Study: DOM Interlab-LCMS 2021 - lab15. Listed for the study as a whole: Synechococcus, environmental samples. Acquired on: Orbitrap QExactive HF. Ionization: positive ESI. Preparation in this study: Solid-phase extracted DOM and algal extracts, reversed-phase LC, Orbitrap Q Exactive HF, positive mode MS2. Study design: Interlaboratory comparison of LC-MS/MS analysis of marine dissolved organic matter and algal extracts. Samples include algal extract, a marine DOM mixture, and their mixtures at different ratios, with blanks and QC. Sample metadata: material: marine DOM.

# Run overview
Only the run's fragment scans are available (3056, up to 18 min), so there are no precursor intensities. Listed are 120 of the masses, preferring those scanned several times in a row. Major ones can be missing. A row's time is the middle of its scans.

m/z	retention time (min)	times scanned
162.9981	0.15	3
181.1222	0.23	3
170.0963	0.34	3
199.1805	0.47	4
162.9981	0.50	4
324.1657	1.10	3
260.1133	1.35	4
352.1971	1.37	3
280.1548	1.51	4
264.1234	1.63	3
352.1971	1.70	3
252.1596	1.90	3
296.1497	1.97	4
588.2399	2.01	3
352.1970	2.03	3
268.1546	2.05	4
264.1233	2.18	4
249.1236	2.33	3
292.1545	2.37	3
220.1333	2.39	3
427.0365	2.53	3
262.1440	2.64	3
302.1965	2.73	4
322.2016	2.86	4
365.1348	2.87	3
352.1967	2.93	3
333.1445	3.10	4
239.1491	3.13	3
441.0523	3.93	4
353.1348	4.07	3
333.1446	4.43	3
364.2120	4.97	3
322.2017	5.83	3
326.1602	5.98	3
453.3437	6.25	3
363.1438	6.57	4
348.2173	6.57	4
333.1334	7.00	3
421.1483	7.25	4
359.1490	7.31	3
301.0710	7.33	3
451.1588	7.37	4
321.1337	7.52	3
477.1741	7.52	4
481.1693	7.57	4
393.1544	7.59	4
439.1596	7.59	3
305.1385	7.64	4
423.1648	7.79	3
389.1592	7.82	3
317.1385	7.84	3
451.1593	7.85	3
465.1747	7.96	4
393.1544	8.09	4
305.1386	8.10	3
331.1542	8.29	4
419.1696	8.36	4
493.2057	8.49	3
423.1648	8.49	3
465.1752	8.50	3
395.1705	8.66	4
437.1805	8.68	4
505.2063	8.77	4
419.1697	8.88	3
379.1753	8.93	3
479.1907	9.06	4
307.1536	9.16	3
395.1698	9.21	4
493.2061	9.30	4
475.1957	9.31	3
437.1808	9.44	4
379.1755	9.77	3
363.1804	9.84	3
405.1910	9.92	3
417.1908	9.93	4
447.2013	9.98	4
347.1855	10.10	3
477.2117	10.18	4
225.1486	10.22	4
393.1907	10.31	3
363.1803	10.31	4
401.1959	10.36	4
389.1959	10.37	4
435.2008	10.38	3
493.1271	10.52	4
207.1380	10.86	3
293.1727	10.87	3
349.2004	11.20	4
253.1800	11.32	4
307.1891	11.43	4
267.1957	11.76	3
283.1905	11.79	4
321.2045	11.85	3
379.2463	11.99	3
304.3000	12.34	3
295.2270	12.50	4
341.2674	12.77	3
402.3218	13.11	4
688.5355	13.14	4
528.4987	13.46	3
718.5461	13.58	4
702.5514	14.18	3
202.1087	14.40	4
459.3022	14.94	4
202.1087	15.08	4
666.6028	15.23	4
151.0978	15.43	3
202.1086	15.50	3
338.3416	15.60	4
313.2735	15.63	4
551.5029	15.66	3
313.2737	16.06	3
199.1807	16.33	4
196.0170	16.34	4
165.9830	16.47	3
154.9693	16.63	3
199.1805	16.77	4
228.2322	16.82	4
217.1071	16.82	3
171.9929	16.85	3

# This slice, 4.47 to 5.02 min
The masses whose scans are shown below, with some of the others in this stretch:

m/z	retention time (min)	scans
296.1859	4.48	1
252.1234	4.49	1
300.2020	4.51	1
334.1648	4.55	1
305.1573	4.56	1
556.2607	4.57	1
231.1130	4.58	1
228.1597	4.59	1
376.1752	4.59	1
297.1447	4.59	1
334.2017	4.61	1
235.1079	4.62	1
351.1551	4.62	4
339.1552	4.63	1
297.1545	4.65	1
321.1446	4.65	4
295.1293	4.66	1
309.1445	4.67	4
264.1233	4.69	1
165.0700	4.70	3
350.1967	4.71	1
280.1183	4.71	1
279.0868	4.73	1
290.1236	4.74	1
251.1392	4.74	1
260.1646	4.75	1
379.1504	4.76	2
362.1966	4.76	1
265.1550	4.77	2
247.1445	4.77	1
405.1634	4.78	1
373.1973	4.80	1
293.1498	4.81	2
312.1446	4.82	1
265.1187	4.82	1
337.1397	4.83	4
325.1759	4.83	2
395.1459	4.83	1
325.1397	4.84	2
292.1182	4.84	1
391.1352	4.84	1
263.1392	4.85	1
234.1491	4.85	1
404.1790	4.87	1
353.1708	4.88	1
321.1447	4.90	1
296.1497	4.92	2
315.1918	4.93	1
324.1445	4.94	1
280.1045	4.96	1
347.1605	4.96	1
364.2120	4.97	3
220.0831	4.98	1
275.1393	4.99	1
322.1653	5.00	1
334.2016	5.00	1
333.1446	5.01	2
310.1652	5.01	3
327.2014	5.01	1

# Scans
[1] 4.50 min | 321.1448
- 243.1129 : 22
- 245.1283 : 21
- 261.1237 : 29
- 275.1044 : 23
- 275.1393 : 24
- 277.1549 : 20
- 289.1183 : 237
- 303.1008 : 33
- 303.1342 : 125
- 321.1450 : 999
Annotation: Composition C16H21N2O5+; not identified further. Estimated probability 0.99.
Peak formulas, by exact mass: 321.1450 = C16H21N2O5+ precursor; 303.1342 = C16H19N2O4+ (H2O lost); 289.1183 = C15H17N2O4+ (CH4O lost); 277.1549 = C15H21N2O3+ (CO2 lost); 275.1393 = C15H19N2O3+ (CH2O2 lost); 275.1044 = C14H15N2O4+ (C2H6O lost); 261.1237 = C14H17N2O3+ (C2H4O2 lost); 243.1129 = C14H15N2O2+ (C2H6O3 lost)

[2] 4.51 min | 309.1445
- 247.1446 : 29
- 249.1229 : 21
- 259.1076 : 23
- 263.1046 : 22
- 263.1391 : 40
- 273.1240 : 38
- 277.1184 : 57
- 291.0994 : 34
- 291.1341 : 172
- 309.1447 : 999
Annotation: Composition C15H21N2O5+; not identified further. Estimated probability 0.99.
Peak formulas, by exact mass: 309.1447 = C15H21N2O5+ precursor; 291.1341 = C15H19N2O4+ (H2O lost); 277.1184 = C14H17N2O4+ (CH4O lost); 273.1240 = C15H17N2O3+ (2 H2O lost); 263.1391 = C14H19N2O3+ (CH2O2 lost); 259.1076 = C14H15N2O3+; 247.1446 = C14H19N2O2+ (CH2O3 lost)

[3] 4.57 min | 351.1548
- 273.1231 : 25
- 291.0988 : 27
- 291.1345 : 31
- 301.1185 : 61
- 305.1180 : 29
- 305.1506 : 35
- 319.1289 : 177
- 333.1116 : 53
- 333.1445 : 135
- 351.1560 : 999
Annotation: Tentative composition C17H23N2O6+. Estimated probability 0.75.
Peak formulas, by exact mass: 351.1560 = C17H23N2O6+ precursor; 333.1445 = C17H21N2O5+ (H2O lost); 319.1289 = C16H19N2O5+ (CH4O lost); 305.1506 = C16H21N2O4+ (CH2O2 lost); 301.1185 = C16H17N2O4+; 291.1345 = C15H19N2O4+ (C2H4O2 lost); 291.0988 = C14H15N2O5+ (C3H8O lost)

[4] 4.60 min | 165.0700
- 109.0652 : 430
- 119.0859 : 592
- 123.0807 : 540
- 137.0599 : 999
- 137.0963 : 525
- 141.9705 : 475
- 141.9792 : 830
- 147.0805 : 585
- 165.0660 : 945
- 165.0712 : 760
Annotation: Formula: undetermined. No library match.

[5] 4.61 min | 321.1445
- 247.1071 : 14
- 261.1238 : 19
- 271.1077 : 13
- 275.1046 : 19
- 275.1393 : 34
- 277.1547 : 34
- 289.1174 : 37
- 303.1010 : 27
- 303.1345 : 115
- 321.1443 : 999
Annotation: Composition C16H21N2O5+; not identified further. Estimated probability 1.00.
Peak formulas, by exact mass: 321.1443 = C16H21N2O5+ precursor; 303.1345 = C16H19N2O4+ (H2O lost); 277.1547 = C15H21N2O3+ (CO2 lost); 275.1393 = C15H19N2O3+ (CH2O2 lost); 275.1046 = C14H15N2O4+ (C2H6O lost); 271.1077 = C15H15N2O3+; 261.1238 = C14H17N2O3+ (C2H4O2 lost)

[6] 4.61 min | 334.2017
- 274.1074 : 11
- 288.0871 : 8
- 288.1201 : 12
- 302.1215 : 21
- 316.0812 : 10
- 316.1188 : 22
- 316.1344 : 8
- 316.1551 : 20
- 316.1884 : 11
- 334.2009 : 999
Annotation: Tentative composition C19H28NO4+.

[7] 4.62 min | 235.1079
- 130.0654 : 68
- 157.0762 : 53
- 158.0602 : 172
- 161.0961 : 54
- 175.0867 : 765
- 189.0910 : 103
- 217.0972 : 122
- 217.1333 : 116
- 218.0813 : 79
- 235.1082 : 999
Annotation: Composition C12H15N2O3+; not identified further. Estimated probability 1.00.
Peak formulas, by exact mass: 235.1082 = C12H15N2O3+ precursor; 218.0813 = C12H12NO3+ (NH3 lost); 217.0972 = C12H13N2O2+ (H2O lost); 175.0867 = C10H11N2O+ (C2H4O2 lost); 161.0961 = C11H13O+ (CH2N2O2 lost); 158.0602 = C10H8NO+ (C2H7NO2 lost); 157.0762 = C10H9N2+ (C2H6O3 lost); 130.0654 = C9H8N+

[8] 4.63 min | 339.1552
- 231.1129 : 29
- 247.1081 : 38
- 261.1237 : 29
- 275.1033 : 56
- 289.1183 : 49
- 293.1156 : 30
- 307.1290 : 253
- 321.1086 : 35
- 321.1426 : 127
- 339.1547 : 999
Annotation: Composition C16H23N2O6+; not identified further. Estimated probability 0.99.
Peak formulas, by exact mass: 339.1547 = C16H23N2O6+ precursor; 307.1290 = C15H19N2O5+ (CH4O lost); 289.1183 = C15H17N2O4+; 275.1033 = C14H15N2O4+; 261.1237 = C14H17N2O3+ (C2H6O3 lost); 247.1081 = C13H15N2O3+ (C3H8O3 lost); 231.1129 = C13H15N2O2+

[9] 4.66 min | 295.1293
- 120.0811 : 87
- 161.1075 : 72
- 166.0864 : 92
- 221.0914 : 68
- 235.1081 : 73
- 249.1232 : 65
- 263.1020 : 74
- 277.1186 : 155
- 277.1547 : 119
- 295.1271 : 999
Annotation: Mass differences fit H2O to 277.1186, C2H4O2 to 235.1081, C5H7NO3 to 166.0864. Small ions: 161.1075 C10H13N2+, 120.0811 C8H10N+. Possible markers: 120.0811 (phenylalanine immonium). Formula: undetermined. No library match.

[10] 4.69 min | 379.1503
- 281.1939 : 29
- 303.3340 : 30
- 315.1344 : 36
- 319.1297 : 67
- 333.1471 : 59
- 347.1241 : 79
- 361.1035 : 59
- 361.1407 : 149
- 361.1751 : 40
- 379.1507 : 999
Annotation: Tentative composition C18H23N2O7+. Estimated probability 0.88.
Peak formulas, by exact mass: 379.1507 = C18H23N2O7+ precursor; 361.1407 = C18H21N2O6+ (H2O lost); 347.1241 = C17H19N2O6+ (CH4O lost); 319.1297 = C16H19N2O5+ (C2H4O2 lost); 315.1344 = C17H19N2O4+ (CH2O2 + H2O lost)

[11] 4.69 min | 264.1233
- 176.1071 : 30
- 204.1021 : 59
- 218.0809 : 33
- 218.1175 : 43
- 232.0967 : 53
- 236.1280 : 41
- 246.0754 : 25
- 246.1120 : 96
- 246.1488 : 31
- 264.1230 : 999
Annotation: Composition C14H18NO4+; not identified further. Estimated probability 0.99.
Peak formulas, by exact mass: 264.1230 = C14H18NO4+ precursor; 236.1280 = C13H18NO3+ (CO lost); 232.0967 = C13H14NO3+ (CH4O lost); 218.1175 = C13H16NO2+ (CH2O2 lost); 204.1021 = C12H14NO2+ (C2H4O2 lost); 176.1071 = C11H14NO+ (C3H4O3 lost)

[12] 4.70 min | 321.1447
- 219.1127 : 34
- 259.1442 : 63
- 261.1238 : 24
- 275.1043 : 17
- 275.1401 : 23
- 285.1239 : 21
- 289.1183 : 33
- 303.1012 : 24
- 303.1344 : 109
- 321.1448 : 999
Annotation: Composition C16H21N2O5+; not identified further. Estimated probability 1.00.
Peak formulas, by exact mass: 321.1448 = C16H21N2O5+ precursor; 303.1344 = C16H19N2O4+ (H2O lost); 289.1183 = C15H17N2O4+ (CH4O lost); 285.1239 = C16H17N2O3+ (2 H2O lost); 275.1401 = C15H19N2O3+ (CH2O2 lost); 275.1043 = C14H15N2O4+ (C2H6O lost); 261.1238 = C14H17N2O3+ (C2H4O2 lost); 259.1442 = C15H19N2O2+ (CH2O3 lost); 219.1127 = C12H15N2O2+

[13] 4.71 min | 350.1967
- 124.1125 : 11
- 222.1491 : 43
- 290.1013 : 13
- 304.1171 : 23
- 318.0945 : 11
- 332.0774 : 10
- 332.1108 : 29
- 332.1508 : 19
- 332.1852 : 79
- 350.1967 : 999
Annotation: Tentative composition C19H28NO5+.

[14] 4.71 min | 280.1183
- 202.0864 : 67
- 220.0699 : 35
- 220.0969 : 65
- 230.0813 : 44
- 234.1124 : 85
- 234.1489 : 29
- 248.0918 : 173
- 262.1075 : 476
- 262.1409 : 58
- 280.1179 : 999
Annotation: Composition C14H18NO5+; not identified further. Estimated probability 1.00.
Peak formulas, by exact mass: 280.1179 = C14H18NO5+ precursor; 262.1075 = C14H16NO4+ (H2O lost); 248.0918 = C13H14NO4+ (CH4O lost); 234.1124 = C13H16NO3+ (CH2O2 lost); 230.0813 = C13H12NO3+; 220.0969 = C12H14NO3+ (C2H4O2 lost); 202.0864 = C12H12NO2+ (C2H6O3 lost)

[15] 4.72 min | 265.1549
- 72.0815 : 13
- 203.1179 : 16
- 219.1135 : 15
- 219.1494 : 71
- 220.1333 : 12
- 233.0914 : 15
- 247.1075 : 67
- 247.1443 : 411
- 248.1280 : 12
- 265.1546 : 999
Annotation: Composition C14H21N2O3+; not identified further. Estimated probability 1.00.
Peak formulas, by exact mass: 265.1546 = C14H21N2O3+ precursor; 247.1443 = C14H19N2O2+ (H2O lost); 219.1494 = C13H19N2O+ (CH2O2 lost)
Structure candidates for C14H20N2O3 [M+H]+, most likely first: 0.05 CC(C)C(NC(=O)CNCc1ccccc1)C(=O)O; 0.04 Phenylalanylvaline, CC(C)C(NC(=O)C(N)Cc1ccccc1)C(=O)O; 0.04 Valylphenylalanine, CC(C)C(N)C(=O)NC(Cc1ccccc1)C(=O)O; 0.87 not listed

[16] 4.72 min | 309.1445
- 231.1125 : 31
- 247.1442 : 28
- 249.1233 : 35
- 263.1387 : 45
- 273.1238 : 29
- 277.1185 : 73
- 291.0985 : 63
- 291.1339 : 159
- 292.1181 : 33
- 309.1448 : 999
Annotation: Composition C15H21N2O5+; not identified further. Estimated probability 1.00.
Peak formulas, by exact mass: 309.1448 = C15H21N2O5+ precursor; 292.1181 = C15H18NO5+ (NH3 lost); 291.1339 = C15H19N2O4+ (H2O lost); 277.1185 = C14H17N2O4+ (CH4O lost); 273.1238 = C15H17N2O3+ (2 H2O lost); 249.1233 = C13H17N2O3+ (C2H4O2 lost); 247.1442 = C14H19N2O2+ (CH2O3 lost)

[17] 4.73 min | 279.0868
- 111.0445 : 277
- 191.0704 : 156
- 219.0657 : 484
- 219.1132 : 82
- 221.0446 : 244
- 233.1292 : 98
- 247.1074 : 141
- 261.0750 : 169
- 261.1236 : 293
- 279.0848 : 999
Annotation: Composition C14H15O6+; not identified further. A better scan would help confirm this. Estimated probability 0.97.
Peak formulas, by exact mass: 279.0848 = C14H15O6+ precursor; 221.0446 = C11H9O5+ (C3H6O lost); 219.0657 = C12H11O4+ (C2H4O2 lost); 191.0704 = C11H11O3+ (C3H4O3 lost); 111.0445 = C6H7O2+

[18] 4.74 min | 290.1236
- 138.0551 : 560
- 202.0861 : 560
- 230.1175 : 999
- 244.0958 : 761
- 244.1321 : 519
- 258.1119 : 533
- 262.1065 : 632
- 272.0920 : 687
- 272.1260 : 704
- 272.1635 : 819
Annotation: Small ions: 138.0551 C7H8NO2+. Formula: undetermined. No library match.

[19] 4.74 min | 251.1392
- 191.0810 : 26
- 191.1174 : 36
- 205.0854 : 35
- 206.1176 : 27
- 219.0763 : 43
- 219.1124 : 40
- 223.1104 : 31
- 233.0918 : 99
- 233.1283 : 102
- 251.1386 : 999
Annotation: Tentative composition C13H19N2O3+.

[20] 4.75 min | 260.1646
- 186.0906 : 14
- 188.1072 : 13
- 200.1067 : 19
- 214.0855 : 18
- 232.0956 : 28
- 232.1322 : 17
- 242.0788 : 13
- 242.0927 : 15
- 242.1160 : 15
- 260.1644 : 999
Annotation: Tentative composition C16H22NO2+.

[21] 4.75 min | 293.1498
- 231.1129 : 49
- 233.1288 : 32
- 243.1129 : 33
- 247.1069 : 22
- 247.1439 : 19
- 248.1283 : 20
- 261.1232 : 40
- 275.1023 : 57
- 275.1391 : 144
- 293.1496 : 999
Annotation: Composition C15H21N2O4+; not identified further. Estimated probability 0.98.
Peak formulas, by exact mass: 293.1496 = C15H21N2O4+ precursor; 275.1391 = C15H19N2O3+ (H2O lost); 248.1283 = C14H18NO3+ (CH3NO lost); 243.1129 = C14H15N2O2+; 233.1288 = C13H17N2O2+ (C2H4O2 lost); 231.1129 = C13H15N2O2+ (C2H6O2 lost)

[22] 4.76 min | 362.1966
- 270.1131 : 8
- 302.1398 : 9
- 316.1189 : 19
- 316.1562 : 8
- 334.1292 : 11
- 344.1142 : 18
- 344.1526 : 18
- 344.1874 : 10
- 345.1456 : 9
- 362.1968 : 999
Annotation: Tentative composition C20H28NO5+.

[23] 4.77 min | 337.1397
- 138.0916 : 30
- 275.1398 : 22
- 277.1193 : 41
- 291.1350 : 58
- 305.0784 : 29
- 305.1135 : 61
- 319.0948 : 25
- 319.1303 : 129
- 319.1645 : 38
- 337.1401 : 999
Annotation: Tentative composition C16H21N2O6+. Estimated probability 0.81.
Peak formulas, by exact mass: 337.1401 = C16H21N2O6+ precursor; 319.1303 = C16H19N2O5+ (H2O lost); 305.1135 = C15H17N2O5+ (CH4O lost); 291.1350 = C15H19N2O4+ (CH2O2 lost); 277.1193 = C14H17N2O4+ (C2H4O2 lost); 275.1398 = C15H19N2O3+ (CH2O3 lost); 138.0916 = C8H12NO+

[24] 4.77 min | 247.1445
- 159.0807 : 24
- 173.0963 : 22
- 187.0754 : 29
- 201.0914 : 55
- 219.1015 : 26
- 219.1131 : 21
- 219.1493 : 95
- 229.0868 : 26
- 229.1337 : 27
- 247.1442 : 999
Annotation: Tentative composition C14H19N2O2+. Estimated probability 0.52.
Peak formulas, by exact mass: 247.1442 = C14H19N2O2+ precursor; 229.1337 = C14H17N2O+ (H2O lost); 219.1493 = C13H19N2O+ (CO lost); 219.1131 = C12H15N2O2+ (C2H4 lost); 201.0914 = C13H13O2+ (CH6N2 lost); 187.0754 = C12H11O2+ (C2H8N2 lost); 173.0963 = C12H13O+ (C2H6N2O lost); 159.0807 = C11H11O+ (C3H8N2O lost)

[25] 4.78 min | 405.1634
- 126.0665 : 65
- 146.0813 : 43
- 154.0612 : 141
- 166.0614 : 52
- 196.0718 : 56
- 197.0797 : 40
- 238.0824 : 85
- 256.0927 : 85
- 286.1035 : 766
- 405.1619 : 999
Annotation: Small ions: 154.0612 C6H8N3O2+, 146.0813 C6H12NO3+, 126.0665 C5H8N3O+. Ranked ion formulas (unconfirmed): C16H21N8O5+, score 0.50. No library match.

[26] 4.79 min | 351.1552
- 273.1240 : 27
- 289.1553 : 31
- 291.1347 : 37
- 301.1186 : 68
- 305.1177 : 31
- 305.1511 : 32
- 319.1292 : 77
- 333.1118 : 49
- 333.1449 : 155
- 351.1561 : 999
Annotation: Tentative composition C17H23N2O6+. Estimated probability 0.75.
Peak formulas, by exact mass: 351.1561 = C17H23N2O6+ precursor; 333.1449 = C17H21N2O5+ (H2O lost); 319.1292 = C16H19N2O5+ (CH4O lost); 305.1511 = C16H21N2O4+ (CH2O2 lost); 301.1186 = C16H17N2O4+; 291.1347 = C15H19N2O4+ (C2H4O2 lost); 289.1553 = C16H21N2O3+ (CH2O3 lost); 273.1240 = C15H17N2O3+ (C2H6O3 lost)

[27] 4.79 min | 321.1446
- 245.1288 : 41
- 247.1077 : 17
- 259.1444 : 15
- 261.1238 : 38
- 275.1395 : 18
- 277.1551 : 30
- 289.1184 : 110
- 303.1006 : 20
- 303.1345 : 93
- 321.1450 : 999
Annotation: Composition C16H21N2O5+; not identified further. Estimated probability 1.00.
Peak formulas, by exact mass: 321.1450 = C16H21N2O5+ precursor; 303.1345 = C16H19N2O4+ (H2O lost); 289.1184 = C15H17N2O4+ (CH4O lost); 277.1551 = C15H21N2O3+ (CO2 lost); 275.1395 = C15H19N2O3+ (CH2O2 lost); 261.1238 = C14H17N2O3+ (C2H4O2 lost); 259.1444 = C15H19N2O2+ (CH2O3 lost); 247.1077 = C13H15N2O3+ (C3H6O2 lost); 245.1288 = C14H17N2O2+ (C2H4O3 lost)

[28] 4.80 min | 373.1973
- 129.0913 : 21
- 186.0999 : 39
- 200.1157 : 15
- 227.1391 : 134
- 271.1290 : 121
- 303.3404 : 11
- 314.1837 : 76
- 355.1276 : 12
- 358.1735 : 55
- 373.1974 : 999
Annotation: Mass differences fit C6H10O4 to 227.1391. Small ions: 129.0913 C7H13O2+. Ranked ion formulas (unconfirmed): C17H29N2O7+, score 0.36. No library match.

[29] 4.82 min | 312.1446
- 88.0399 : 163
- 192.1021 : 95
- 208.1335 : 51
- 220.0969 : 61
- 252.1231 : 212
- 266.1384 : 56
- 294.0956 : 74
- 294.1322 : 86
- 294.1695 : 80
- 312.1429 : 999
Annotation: Mass differences fit C2H4O2 to 252.1231. Ranked ion formulas (unconfirmed): C15H22NO6+, score 0.93. If right, neutral C15H21NO6, [M+H]+. Assuming C15H22NO6+: assigned ions: 252.1231 C13H18NO4+, 220.0969 C12H14NO3+, 208.1335 C12H18NO2+, 192.1021 C11H14NO2+, 88.0399 C3H6NO2+. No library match.

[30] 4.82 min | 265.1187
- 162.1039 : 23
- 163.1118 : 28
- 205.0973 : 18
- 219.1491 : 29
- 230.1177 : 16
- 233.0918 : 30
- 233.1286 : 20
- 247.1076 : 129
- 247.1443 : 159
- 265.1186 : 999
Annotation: Tentative composition C13H17N2O4+.

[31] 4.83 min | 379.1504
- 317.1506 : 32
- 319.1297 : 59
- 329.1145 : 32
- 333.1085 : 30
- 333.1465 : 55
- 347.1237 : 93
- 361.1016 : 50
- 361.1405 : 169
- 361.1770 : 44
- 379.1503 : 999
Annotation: C18H23N2O7+; most likely C18H22N2O7 as [M+H]+. No structure assigned. Estimated probability 0.70.
Peak formulas, by exact mass: 379.1503 = C18H23N2O7+ precursor; 361.1405 = C18H21N2O6+ (H2O lost); 347.1237 = C17H19N2O6+ (CH4O lost); 333.1465 = C17H21N2O5+ (CH2O2 lost); 333.1085 = C16H17N2O6+ (C2H6O lost); 329.1145 = C17H17N2O5+; 319.1297 = C16H19N2O5+ (C2H4O2 lost); 317.1506 = C17H21N2O4+ (CH2O3 lost)

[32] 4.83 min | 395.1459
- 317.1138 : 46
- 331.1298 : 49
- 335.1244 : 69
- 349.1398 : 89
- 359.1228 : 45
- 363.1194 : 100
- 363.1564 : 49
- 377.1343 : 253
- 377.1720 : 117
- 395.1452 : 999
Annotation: Mass differences fit CH2O2 + H2O to 331.1298. Formula: undetermined. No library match.

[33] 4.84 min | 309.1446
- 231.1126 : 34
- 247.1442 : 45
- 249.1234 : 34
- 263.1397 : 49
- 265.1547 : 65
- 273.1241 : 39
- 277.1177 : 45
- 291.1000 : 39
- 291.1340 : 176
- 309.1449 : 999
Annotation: Composition C15H21N2O5+; not identified further. Estimated probability 1.00.
Peak formulas, by exact mass: 309.1449 = C15H21N2O5+ precursor; 291.1340 = C15H19N2O4+ (H2O lost); 273.1241 = C15H17N2O3+ (2 H2O lost); 265.1547 = C14H21N2O3+ (CO2 lost); 263.1397 = C14H19N2O3+ (CH2O2 lost); 249.1234 = C13H17N2O3+ (C2H4O2 lost); 247.1442 = C14H19N2O2+ (CH2O3 lost)

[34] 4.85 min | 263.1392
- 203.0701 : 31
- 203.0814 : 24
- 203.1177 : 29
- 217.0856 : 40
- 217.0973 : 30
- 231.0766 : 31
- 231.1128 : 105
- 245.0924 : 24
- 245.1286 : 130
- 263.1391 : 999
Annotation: C14H19N2O3+; most likely C14H18N2O3 as [M+H]+. No structure assigned. Estimated probability 0.73.
Peak formulas, by exact mass: 263.1391 = C14H19N2O3+ precursor; 245.1286 = C14H17N2O2+ (H2O lost); 231.1128 = C13H15N2O2+ (CH4O lost); 217.0973 = C12H13N2O2+ (C2H6O lost); 203.1177 = C12H15N2O+ (C2H4O2 lost); 203.0814 = C11H11N2O2+ (C3H8O lost); 203.0701 = C12H11O3+ (C2H8N2 lost)

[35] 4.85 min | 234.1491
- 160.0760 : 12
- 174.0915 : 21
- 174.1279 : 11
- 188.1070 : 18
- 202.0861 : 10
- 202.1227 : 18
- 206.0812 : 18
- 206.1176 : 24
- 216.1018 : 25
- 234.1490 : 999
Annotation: Composition C14H20NO2+; not identified further. Estimated probability 0.95.
Peak formulas, by exact mass: 234.1490 = C14H20NO2+ precursor; 206.1176 = C12H16NO2+ (C2H4 lost); 202.1227 = C13H16NO+ (CH4O lost); 188.1070 = C12H14NO+ (C2H6O lost); 174.1279 = C12H16N+ (C2H4O2 lost); 174.0915 = C11H12NO+ (C3H8O lost); 160.0760 = C10H10NO+ (C4H10O lost)

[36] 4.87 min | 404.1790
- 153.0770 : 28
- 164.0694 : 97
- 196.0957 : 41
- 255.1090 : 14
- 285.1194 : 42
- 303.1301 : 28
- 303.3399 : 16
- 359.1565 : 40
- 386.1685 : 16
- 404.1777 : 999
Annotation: Mass differences fit H2O to 386.1685. Ranked ion formulas (unconfirmed): C18H27N3NaO6+, score 0.10. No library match.

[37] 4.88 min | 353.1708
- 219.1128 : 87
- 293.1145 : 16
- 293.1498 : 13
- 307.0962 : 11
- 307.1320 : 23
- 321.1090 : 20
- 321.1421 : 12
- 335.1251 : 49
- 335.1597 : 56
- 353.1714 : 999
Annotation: Tentative composition C17H25N2O6+. This ion alone may not settle the call.

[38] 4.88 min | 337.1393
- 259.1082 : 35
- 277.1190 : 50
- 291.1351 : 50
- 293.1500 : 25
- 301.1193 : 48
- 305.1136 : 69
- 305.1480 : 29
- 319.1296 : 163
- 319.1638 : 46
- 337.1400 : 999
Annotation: Tentative composition C16H21N2O6+. Estimated probability 0.81.
Peak formulas, by exact mass: 337.1400 = C16H21N2O6+ precursor; 319.1296 = C16H19N2O5+ (H2O lost); 305.1136 = C15H17N2O5+ (CH4O lost); 301.1193 = C16H17N2O4+ (2 H2O lost); 293.1500 = C15H21N2O4+ (CO2 lost); 291.1351 = C15H19N2O4+ (CH2O2 lost); 277.1190 = C14H17N2O4+ (C2H4O2 lost); 259.1082 = C14H15N2O3+ (C2H6O3 lost)

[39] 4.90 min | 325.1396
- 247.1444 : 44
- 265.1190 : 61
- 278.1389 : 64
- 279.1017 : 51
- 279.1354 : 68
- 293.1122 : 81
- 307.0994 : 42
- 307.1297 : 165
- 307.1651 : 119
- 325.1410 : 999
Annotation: C15H21N2O6+; most likely C15H20N2O6 as [M+H]+. No structure assigned. Estimated probability 0.76.
Peak formulas, by exact mass: 325.1410 = C15H21N2O6+ precursor; 307.1297 = C15H19N2O5+ (H2O lost); 279.1354 = C14H19N2O4+ (CH2O2 lost); 265.1190 = C13H17N2O4+ (C2H4O2 lost); 247.1444 = C14H19N2O2+ (CH2O4 lost)

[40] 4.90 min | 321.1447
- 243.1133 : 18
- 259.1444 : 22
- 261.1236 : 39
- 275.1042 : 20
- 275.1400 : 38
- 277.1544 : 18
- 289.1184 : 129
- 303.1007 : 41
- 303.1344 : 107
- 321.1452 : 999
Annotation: Composition C16H21N2O5+; not identified further. Estimated probability 0.99.
Peak formulas, by exact mass: 321.1452 = C16H21N2O5+ precursor; 303.1344 = C16H19N2O4+ (H2O lost); 289.1184 = C15H17N2O4+ (CH4O lost); 275.1400 = C15H19N2O3+ (CH2O2 lost); 275.1042 = C14H15N2O4+ (C2H6O lost); 261.1236 = C14H17N2O3+ (C2H4O2 lost); 259.1444 = C15H19N2O2+ (CH2O3 lost); 243.1133 = C14H15N2O2+ (C2H6O3 lost)

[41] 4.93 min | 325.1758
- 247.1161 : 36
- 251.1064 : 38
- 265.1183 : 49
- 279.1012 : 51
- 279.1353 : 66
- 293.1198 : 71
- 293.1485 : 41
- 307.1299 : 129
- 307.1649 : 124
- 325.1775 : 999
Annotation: Tentative composition C16H25N2O5+. A better scan would help confirm this.

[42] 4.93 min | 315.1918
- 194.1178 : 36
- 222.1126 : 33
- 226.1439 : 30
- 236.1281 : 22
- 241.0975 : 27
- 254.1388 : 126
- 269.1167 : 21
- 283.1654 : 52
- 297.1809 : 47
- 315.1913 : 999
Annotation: Tentative composition C15H27N2O5+. Estimated probability 0.67.
Peak formulas, by exact mass: 315.1913 = C15H27N2O5+ precursor; 297.1809 = C15H25N2O4+ (H2O lost); 283.1654 = C14H23N2O4+ (CH4O lost); 254.1388 = C13H20NO4+ (C2H7NO lost); 236.1281 = C13H18NO3+; 226.1439 = C12H20NO3+ (C3H7NO2 lost); 222.1126 = C12H16NO3+; 194.1178 = C11H16NO2+

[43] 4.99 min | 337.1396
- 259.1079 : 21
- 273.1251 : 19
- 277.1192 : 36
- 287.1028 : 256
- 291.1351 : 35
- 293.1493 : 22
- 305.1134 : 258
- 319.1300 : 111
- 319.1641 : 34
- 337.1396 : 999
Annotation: Tentative composition C16H21N2O6+. Estimated probability 0.81.
Peak formulas, by exact mass: 337.1396 = C16H21N2O6+ precursor; 319.1300 = C16H19N2O5+ (H2O lost); 305.1134 = C15H17N2O5+ (CH4O lost); 291.1351 = C15H19N2O4+ (CH2O2 lost); 287.1028 = C15H15N2O4+; 277.1192 = C14H17N2O4+ (C2H4O2 lost); 273.1251 = C15H17N2O3+ (CH2O2 + H2O lost); 259.1079 = C14H15N2O3+ (C2H6O3 lost)

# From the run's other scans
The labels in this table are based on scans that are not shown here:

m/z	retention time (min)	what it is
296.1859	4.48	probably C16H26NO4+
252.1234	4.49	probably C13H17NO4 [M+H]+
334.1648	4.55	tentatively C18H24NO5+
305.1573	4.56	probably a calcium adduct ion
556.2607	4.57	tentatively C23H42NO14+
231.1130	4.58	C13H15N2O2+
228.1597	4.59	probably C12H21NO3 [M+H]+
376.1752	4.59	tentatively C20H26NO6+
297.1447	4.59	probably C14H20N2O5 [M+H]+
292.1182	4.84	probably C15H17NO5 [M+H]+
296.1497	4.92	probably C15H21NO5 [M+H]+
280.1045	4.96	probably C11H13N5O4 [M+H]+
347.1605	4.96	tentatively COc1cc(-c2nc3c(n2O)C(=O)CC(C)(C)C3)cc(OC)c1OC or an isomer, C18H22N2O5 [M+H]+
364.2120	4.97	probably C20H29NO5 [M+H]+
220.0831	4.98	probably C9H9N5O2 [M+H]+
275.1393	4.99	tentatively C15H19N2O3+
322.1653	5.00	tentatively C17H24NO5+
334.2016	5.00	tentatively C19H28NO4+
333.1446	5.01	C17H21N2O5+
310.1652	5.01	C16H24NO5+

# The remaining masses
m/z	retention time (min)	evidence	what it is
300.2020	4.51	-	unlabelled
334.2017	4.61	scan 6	tentatively C19H28NO4+
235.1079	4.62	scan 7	C12H15N2O3+
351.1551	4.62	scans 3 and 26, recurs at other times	tentatively C17H23N2O6+ (perhaps background, or a peak's tail)
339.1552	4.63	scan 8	C16H23N2O6+
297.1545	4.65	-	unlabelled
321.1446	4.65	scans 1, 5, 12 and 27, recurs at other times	C16H21N2O5+ (perhaps background, or a peak's tail)
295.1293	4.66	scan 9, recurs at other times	unlabelled (perhaps background, or a peak's tail)
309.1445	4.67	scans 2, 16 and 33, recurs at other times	C15H21N2O5+ (perhaps background, or a peak's tail)
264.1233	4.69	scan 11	C14H18NO4+
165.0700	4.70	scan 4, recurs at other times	unlabelled (perhaps background, or a peak's tail)
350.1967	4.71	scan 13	tentatively C19H28NO5+
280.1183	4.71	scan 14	C14H18NO5+
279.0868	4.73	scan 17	probably C14H15O6+
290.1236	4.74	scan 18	unlabelled
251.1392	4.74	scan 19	tentatively C13H19N2O3+
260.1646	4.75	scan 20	tentatively C16H22NO2+
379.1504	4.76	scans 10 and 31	probably C18H22N2O7 [M+H]+
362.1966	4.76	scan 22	tentatively C20H28NO5+
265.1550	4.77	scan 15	C14H21N2O3+
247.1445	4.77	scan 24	tentatively C14H19N2O2+
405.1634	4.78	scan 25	unlabelled
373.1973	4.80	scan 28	unlabelled
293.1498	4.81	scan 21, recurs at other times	C15H21N2O4+ (perhaps background, or a peak's tail)
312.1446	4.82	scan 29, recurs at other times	unlabelled (perhaps background, or a peak's tail)
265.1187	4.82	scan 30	tentatively C13H17N2O4+
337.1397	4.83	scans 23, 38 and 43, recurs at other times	tentatively C16H21N2O6+ (perhaps background, or a peak's tail)
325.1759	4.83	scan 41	tentatively C16H25N2O5+
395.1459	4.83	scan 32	unlabelled
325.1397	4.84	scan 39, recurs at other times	probably C15H20N2O6 [M+H]+ (perhaps background, or a peak's tail)
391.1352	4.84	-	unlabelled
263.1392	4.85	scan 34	probably C14H18N2O3 [M+H]+
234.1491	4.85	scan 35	C14H20NO2+
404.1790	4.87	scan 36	unlabelled
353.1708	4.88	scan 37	tentatively C17H25N2O6+
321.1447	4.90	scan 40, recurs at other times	C16H21N2O5+ (perhaps background, or a peak's tail)
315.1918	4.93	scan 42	tentatively C15H27N2O5+
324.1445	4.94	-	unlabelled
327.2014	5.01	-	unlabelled